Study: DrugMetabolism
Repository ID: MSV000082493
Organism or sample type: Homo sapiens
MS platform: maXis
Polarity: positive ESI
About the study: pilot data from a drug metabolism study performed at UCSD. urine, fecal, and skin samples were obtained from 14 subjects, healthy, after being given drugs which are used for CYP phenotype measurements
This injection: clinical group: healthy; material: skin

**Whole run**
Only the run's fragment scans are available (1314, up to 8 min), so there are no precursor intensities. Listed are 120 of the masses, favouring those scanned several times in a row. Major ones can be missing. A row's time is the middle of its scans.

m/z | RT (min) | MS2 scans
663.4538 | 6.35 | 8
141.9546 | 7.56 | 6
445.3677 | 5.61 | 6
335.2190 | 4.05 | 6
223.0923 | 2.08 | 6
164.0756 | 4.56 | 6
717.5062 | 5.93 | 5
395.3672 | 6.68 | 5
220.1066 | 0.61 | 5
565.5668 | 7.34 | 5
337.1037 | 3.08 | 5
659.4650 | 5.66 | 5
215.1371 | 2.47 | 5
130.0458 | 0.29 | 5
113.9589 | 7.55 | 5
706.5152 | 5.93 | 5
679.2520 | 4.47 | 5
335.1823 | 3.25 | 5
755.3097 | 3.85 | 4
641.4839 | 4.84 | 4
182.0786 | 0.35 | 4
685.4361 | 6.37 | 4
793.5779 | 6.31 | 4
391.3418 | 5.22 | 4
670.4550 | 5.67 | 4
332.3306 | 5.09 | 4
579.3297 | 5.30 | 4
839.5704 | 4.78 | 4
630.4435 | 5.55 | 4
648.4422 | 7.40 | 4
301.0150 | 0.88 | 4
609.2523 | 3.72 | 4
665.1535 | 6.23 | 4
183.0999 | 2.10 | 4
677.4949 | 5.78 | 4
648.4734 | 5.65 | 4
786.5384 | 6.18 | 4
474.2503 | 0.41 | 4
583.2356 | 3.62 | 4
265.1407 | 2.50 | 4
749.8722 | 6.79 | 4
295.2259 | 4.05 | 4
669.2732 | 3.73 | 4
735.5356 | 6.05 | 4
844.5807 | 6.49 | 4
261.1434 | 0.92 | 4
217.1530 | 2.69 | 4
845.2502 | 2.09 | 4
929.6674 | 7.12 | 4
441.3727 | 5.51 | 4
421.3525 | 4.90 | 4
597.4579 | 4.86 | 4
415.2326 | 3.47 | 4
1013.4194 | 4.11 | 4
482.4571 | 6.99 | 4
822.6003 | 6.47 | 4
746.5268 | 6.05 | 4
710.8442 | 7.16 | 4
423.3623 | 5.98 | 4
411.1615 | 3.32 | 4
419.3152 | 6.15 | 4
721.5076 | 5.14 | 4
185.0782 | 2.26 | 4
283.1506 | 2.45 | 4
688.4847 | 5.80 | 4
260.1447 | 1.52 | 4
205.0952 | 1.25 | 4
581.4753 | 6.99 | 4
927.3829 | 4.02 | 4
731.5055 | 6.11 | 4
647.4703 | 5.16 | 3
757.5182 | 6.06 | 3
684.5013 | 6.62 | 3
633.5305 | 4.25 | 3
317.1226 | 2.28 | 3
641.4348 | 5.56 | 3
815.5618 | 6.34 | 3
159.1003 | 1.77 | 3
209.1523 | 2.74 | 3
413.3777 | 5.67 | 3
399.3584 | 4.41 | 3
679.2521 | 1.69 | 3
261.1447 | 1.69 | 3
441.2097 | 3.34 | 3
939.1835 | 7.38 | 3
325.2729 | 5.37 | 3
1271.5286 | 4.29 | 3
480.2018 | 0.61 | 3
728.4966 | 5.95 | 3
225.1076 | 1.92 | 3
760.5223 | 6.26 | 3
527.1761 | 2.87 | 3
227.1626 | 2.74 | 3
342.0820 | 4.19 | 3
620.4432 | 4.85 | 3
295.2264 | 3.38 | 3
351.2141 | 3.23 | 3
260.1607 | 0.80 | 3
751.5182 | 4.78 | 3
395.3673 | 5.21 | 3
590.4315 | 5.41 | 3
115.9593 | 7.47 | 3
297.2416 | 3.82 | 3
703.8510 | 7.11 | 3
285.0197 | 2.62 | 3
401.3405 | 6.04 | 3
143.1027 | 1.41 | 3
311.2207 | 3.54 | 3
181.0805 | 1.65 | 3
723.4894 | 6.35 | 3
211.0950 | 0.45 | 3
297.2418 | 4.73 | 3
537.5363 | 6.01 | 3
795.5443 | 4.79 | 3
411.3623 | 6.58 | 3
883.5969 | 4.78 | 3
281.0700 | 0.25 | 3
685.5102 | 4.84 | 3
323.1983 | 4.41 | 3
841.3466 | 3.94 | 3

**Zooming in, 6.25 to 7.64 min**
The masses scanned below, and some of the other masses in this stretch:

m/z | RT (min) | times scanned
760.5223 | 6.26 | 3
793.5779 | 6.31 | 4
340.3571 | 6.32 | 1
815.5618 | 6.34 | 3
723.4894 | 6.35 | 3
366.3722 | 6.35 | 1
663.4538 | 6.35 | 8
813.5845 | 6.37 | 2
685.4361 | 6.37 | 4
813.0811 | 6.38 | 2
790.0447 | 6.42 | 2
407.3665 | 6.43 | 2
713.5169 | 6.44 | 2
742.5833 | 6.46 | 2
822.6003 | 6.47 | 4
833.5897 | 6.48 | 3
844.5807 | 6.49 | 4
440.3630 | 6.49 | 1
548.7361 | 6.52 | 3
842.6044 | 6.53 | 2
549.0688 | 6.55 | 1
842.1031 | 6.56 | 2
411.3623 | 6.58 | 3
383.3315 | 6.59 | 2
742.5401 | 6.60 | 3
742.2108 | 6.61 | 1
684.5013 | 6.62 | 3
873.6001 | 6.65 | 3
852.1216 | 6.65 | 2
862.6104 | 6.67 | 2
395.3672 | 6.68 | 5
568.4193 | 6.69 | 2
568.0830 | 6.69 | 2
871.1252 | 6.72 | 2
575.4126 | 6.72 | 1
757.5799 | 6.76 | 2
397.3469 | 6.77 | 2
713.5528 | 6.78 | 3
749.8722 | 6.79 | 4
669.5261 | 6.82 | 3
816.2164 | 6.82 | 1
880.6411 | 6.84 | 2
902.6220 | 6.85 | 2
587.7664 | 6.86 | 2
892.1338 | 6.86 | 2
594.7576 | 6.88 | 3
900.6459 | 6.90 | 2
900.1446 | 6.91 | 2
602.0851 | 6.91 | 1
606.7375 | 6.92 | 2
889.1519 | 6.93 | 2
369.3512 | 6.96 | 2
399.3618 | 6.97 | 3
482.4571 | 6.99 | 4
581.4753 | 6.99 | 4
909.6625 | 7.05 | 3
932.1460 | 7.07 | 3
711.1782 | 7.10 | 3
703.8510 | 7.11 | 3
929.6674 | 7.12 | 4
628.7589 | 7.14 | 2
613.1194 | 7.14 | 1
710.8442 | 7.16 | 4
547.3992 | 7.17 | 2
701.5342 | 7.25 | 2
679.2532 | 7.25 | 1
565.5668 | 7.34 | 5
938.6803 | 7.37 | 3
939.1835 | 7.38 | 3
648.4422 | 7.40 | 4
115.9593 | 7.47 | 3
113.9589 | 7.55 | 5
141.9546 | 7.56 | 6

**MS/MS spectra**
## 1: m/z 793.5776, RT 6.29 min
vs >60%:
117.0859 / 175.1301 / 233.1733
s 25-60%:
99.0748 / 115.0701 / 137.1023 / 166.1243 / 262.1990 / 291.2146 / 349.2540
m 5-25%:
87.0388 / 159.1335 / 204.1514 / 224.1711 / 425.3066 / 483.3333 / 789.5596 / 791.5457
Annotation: Ion formula probably C44H83NaO8P+. Another ion of the same compound would help confirm this. Some main peaks are unassigned, so the spectrum may be mixed.

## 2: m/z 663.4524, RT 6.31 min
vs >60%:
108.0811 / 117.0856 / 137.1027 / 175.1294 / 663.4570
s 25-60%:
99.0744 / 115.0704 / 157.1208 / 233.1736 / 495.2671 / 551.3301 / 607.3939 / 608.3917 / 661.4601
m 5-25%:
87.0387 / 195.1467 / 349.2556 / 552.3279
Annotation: The ion is C42H64O4P+. A better scan would help confirm this. Some main peaks are unassigned, so the spectrum may be mixed.

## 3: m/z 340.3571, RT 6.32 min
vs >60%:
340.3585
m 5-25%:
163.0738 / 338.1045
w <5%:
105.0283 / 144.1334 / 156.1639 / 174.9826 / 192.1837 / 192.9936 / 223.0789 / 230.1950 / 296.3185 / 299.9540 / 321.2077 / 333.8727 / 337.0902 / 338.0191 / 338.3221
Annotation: Ion formula probably C22H46NO+. A better scan would help confirm this.

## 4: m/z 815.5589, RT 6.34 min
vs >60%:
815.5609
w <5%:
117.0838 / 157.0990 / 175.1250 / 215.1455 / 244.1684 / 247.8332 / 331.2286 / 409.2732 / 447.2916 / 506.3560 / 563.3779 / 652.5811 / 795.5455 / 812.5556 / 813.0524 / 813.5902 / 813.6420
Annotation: Ion formula probably C46H81NaO8P+. Another ion of the same compound would help confirm this.

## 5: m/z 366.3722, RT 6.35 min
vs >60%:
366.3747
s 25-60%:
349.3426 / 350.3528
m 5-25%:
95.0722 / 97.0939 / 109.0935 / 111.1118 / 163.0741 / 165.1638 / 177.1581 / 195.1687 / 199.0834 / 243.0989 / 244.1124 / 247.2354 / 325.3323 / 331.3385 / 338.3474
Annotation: Tentatively the lipid FA 24:1 amide (C24H47NO, [M+H]+).

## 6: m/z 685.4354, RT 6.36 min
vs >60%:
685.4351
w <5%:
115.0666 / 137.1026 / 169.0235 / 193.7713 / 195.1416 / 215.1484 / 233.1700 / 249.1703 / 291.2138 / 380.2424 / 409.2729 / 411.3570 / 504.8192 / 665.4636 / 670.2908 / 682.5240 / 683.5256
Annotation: The ion is C42H63NaO4P+. Another ion of the same compound would help confirm this.

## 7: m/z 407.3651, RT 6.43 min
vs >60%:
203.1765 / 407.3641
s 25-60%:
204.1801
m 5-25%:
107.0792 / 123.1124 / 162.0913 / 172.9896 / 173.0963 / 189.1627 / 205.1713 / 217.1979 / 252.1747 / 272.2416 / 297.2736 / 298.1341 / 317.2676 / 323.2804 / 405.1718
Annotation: Ion formula probably C30H47+. A better scan would help confirm this.

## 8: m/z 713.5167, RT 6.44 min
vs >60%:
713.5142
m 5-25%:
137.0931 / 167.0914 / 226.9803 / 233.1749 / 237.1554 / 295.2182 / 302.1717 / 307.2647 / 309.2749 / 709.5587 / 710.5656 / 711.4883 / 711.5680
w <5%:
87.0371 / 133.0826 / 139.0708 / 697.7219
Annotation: Ion formula probably C38H74NaO10+. Another ion of the same compound would help confirm this.

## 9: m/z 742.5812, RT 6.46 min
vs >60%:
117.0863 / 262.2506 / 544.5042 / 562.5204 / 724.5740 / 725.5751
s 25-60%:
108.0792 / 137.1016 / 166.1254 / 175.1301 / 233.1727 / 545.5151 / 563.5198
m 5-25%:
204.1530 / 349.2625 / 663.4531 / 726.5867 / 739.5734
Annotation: Likely formula C42H79NO9 ([M+H]+, ion C42H80NO9+).
Peaks:
724.5740: C42H78NO8+ loss of H2O
563.5198: C40H67O+
562.5204: C36H68NO3+
545.5151: C33H69O5+
544.5042: C36H66NO2+
262.2506: C18H32N+
233.1727: C12H25O4+
108.0792: C7H10N+

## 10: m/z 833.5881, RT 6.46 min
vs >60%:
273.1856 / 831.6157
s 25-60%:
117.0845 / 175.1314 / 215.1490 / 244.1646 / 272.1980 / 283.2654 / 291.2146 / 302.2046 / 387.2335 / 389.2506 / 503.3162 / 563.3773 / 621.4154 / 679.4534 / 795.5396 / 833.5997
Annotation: Ion formula probably C48H83NO8P+. What was isolated is the M+1 isotope of that ion.

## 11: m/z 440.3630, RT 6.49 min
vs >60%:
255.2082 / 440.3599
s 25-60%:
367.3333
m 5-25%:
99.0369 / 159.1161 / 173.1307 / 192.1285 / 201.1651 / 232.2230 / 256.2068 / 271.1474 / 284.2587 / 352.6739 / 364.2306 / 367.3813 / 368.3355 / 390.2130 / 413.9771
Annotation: Formula candidates: C28H46N3O+, score 0.38. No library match.

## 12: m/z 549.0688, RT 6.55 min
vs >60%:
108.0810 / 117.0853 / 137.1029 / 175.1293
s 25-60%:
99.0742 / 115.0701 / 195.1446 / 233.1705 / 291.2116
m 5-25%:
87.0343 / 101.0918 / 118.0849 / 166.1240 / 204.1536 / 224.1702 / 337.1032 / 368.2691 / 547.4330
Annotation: Small ions: 118.0849 C5H12NO2+, 108.0810 C7H10N+. Formula: undetermined. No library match.

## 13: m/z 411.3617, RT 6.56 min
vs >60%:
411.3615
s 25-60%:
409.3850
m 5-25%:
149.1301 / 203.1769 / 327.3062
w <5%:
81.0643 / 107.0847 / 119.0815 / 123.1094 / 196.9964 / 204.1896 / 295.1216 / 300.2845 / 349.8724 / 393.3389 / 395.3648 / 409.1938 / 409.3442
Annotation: Ion formula probably C29H47O+. A better scan would help confirm this.

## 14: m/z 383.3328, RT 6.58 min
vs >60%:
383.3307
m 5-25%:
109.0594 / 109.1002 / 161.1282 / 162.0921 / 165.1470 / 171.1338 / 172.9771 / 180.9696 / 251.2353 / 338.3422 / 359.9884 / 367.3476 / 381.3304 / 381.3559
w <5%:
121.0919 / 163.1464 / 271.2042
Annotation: Ion formula probably C27H43O+. A better scan would help confirm this.

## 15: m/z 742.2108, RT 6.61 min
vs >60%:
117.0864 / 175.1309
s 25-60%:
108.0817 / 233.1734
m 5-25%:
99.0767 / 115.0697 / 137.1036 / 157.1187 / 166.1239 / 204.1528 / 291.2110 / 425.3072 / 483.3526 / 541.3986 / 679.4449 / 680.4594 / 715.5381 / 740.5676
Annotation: Small ions: 108.0817 C7H10N+. Formula: undetermined. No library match.

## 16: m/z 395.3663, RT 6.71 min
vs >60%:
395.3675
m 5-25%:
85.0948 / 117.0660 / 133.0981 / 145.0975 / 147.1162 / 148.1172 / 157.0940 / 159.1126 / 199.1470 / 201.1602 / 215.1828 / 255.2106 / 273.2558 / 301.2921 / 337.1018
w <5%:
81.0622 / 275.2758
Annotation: Ion formula probably C29H47+. A better scan would help confirm this.

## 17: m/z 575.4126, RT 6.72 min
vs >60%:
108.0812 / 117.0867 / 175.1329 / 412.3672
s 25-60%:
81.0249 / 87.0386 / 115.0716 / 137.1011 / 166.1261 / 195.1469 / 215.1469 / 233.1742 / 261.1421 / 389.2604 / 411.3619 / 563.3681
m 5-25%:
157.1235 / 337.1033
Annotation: Small ions: 108.0812 C7H10N+. Formula: undetermined. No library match.

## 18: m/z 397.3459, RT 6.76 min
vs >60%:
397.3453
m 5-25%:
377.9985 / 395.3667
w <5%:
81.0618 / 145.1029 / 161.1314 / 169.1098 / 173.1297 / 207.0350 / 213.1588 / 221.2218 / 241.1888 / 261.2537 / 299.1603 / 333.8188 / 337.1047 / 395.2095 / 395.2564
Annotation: The ion is C28H45O+. A better scan would help confirm this.

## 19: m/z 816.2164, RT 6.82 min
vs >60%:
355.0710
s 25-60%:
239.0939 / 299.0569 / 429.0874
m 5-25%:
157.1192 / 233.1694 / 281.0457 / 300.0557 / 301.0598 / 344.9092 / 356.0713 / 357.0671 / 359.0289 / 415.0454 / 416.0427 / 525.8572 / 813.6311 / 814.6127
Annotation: Likely siloxane background ion. A better scan would help confirm this.

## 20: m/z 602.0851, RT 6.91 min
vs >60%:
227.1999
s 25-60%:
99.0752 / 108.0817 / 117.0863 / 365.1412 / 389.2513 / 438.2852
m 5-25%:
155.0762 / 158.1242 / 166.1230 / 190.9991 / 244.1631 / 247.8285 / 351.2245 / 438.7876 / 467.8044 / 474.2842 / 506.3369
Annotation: Small ions: 108.0817 C7H10N+. Formula: undetermined. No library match.

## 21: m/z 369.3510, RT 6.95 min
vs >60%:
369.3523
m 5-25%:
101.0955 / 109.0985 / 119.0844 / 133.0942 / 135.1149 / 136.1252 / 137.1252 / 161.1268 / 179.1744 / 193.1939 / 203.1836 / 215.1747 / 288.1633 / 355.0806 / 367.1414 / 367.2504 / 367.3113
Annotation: The ion is C27H45+. A better scan would help confirm this.

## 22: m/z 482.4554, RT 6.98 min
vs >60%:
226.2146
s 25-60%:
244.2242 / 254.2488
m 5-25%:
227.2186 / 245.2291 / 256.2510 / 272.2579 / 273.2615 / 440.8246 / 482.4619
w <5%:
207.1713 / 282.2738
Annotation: Likely formula C30H59NO3 ([M+H]+, ion C30H60NO3+). A better scan would help confirm this.
Peaks:
272.2579: C16H34NO2+
254.2488: C16H32NO+
244.2242: C14H30NO2+
226.2146: C14H28NO+
207.1713: C14H23O+

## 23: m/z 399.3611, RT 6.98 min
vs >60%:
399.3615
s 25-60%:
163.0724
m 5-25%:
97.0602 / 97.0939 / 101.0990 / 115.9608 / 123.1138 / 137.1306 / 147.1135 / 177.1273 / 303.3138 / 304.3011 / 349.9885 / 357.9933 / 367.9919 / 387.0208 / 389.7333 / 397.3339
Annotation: Ion formula probably C28H47O+. A better scan would help confirm this.

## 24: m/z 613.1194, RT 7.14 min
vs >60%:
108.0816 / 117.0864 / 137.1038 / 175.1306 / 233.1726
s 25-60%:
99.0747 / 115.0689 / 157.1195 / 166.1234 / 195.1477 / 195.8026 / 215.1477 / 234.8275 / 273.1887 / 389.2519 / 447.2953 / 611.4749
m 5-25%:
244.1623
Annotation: Likely siloxane background ion. A better scan would help confirm this.

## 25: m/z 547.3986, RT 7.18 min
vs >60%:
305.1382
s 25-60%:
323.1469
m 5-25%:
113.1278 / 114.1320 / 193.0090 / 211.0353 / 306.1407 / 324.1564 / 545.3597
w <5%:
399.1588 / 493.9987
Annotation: [M+H]+ of C33H54O6; a weak lead is Tris(2-ethylhexyl)trimellitate, CCCCC(CC)COC(=O)c1ccc(C(=O)OCC(CC)CCCC)c(C(=O)OCC(CC)CCCC)c1 or something close to it. A better scan would help confirm this.
Candidates for C33H54O6 [M+H]+, with the chance of each:
Tris(2-ethylhexyl)trimellitate, CCCCC(CC)COC(=O)c1ccc(C(=O)OCC(CC)CCCC)c(C(=O)OCC(CC)CCCC)c1: 37%
trioctyl benzene-1,2,4-tricarboxylate, CCCCCCCCOC(=O)c1ccc(C(=O)OCCCCCCCC)c(C(=O)OCCCCCCCC)c1: 19%
tris(2-methylheptyl) benzene-1,2,4-tricarboxylate, CCCCCC(C)COC(=O)c1ccc(C(=O)OCC(C)CCCCC)c(C(=O)OCC(C)CCCCC)c1: 8%
CCCCCC(C)COC(=O)c1ccc(C(=O)OCCC(C)CCCC)c(C(=O)OCCCCC(C)CC)c1: 3%
something else: 33%
Peaks:
323.1469: C17H23O6+
305.1382: C17H21O5+

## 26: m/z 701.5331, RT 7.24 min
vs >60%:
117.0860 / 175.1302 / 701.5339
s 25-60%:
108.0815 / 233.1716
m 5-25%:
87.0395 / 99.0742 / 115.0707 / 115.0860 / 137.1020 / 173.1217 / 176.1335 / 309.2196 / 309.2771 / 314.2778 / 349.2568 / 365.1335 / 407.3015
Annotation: Small ions: 115.0860 C5H11N2O+, 108.0815 C7H10N+. Formula: undetermined. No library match.

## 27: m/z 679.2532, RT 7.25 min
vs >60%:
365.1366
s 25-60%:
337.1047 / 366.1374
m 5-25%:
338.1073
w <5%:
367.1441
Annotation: Formula candidates: C40H39O10+, score 0.34. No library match.

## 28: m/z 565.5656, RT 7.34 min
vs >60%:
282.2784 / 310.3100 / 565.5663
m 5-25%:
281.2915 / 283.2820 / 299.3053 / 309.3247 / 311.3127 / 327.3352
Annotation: Likely N-[2-(hexadecanoylamino)ethyl]octadecanamide, CCCCCCCCCCCCCCCCCC(=O)NCCNC(=O)CCCCCCCCCCCCCCC or a close isomer (C36H72N2O2, [M+H]+).
Peaks:
565.5663: C36H73N2O2+ precursor
327.3352: C20H43N2O+
310.3100: C20H40NO+
309.3247: C20H41N2+
299.3053: C18H39N2O+
282.2784: C18H36NO+
281.2915: C18H37N2+

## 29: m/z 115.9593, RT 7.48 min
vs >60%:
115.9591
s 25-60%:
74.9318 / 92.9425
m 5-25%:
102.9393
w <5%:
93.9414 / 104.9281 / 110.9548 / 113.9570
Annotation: Likely inorganic or metal-containing ion.

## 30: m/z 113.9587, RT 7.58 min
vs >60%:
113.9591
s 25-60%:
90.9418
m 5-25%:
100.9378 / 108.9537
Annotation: Likely inorganic or metal-containing ion. A better scan would help confirm this.

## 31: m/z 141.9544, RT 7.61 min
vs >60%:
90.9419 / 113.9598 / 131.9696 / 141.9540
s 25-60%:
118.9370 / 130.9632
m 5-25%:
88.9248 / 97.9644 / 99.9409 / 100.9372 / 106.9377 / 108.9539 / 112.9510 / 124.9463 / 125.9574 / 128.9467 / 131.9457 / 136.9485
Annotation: Likely inorganic or metal-containing ion.

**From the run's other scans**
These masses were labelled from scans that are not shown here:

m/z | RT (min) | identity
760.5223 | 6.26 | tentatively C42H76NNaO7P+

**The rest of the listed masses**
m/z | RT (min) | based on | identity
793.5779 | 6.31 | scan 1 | tentatively C44H83NaO8P+ (the spectrum may be mixed)
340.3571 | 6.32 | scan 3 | tentatively C22H46NO+
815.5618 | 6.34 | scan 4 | tentatively C46H81NaO8P+
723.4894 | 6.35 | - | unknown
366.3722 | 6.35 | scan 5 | tentatively FA 24:1 amide, C24H47NO [M+H]+, usually a lab contaminant
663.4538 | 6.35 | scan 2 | probably C42H64O4P+ (the spectrum may be mixed)
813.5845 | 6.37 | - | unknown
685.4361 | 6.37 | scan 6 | probably C42H63NaO4P+
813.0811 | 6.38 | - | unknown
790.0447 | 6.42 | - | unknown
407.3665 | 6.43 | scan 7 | tentatively C30H47+
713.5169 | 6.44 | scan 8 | tentatively C38H74NaO10+
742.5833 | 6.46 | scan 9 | probably C42H79NO9 [M+H]+
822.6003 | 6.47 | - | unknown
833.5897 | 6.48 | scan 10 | perhaps an isotope peak of C48H83NO8P+
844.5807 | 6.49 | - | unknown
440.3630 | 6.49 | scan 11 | unknown
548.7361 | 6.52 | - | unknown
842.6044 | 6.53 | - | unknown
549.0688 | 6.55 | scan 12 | unknown
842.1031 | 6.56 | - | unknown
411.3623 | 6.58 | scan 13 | tentatively C29H47O+
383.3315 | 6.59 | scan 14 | tentatively C27H43O+
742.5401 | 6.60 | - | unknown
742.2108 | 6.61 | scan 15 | unknown
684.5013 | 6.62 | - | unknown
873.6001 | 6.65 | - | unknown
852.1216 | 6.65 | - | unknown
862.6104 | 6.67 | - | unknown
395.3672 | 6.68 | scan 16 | tentatively C29H47+
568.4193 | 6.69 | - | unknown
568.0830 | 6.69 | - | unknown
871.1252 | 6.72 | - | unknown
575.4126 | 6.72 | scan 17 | unknown
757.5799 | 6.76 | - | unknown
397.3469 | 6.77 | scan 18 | probably C28H45O+
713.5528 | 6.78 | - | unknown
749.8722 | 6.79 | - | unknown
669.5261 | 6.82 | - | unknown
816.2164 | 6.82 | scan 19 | probably a siloxane background ion
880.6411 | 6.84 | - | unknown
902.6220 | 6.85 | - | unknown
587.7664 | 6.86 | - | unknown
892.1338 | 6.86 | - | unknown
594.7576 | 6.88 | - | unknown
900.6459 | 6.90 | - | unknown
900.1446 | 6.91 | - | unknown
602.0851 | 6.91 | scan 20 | unknown
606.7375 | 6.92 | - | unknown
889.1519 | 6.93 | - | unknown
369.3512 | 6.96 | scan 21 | probably C27H45+
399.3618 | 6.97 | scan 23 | tentatively C28H47O+
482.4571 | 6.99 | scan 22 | probably C30H59NO3 [M+H]+
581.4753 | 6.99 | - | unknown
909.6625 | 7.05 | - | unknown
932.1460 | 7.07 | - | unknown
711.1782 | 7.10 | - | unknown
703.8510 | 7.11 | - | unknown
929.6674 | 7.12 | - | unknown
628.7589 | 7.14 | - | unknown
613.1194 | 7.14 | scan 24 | probably a siloxane background ion
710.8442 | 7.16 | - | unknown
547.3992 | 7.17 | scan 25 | tentatively Tris(2-ethylhexyl)trimellitate or an isomer, C33H54O6 [M+H]+, usually a lab contaminant
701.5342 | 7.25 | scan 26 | unknown
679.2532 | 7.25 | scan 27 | unknown
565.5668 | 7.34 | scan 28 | likely N-[2-(hexadecanoylamino)ethyl]octadecanamide or an isomer, C36H72N2O2 [M+H]+, usually a lab contaminant
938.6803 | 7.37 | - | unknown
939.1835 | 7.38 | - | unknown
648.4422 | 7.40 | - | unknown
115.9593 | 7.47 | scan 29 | probably an inorganic or metal-containing ion
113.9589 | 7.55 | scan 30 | probably an inorganic or metal-containing ion
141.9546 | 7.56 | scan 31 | probably an inorganic or metal-containing ion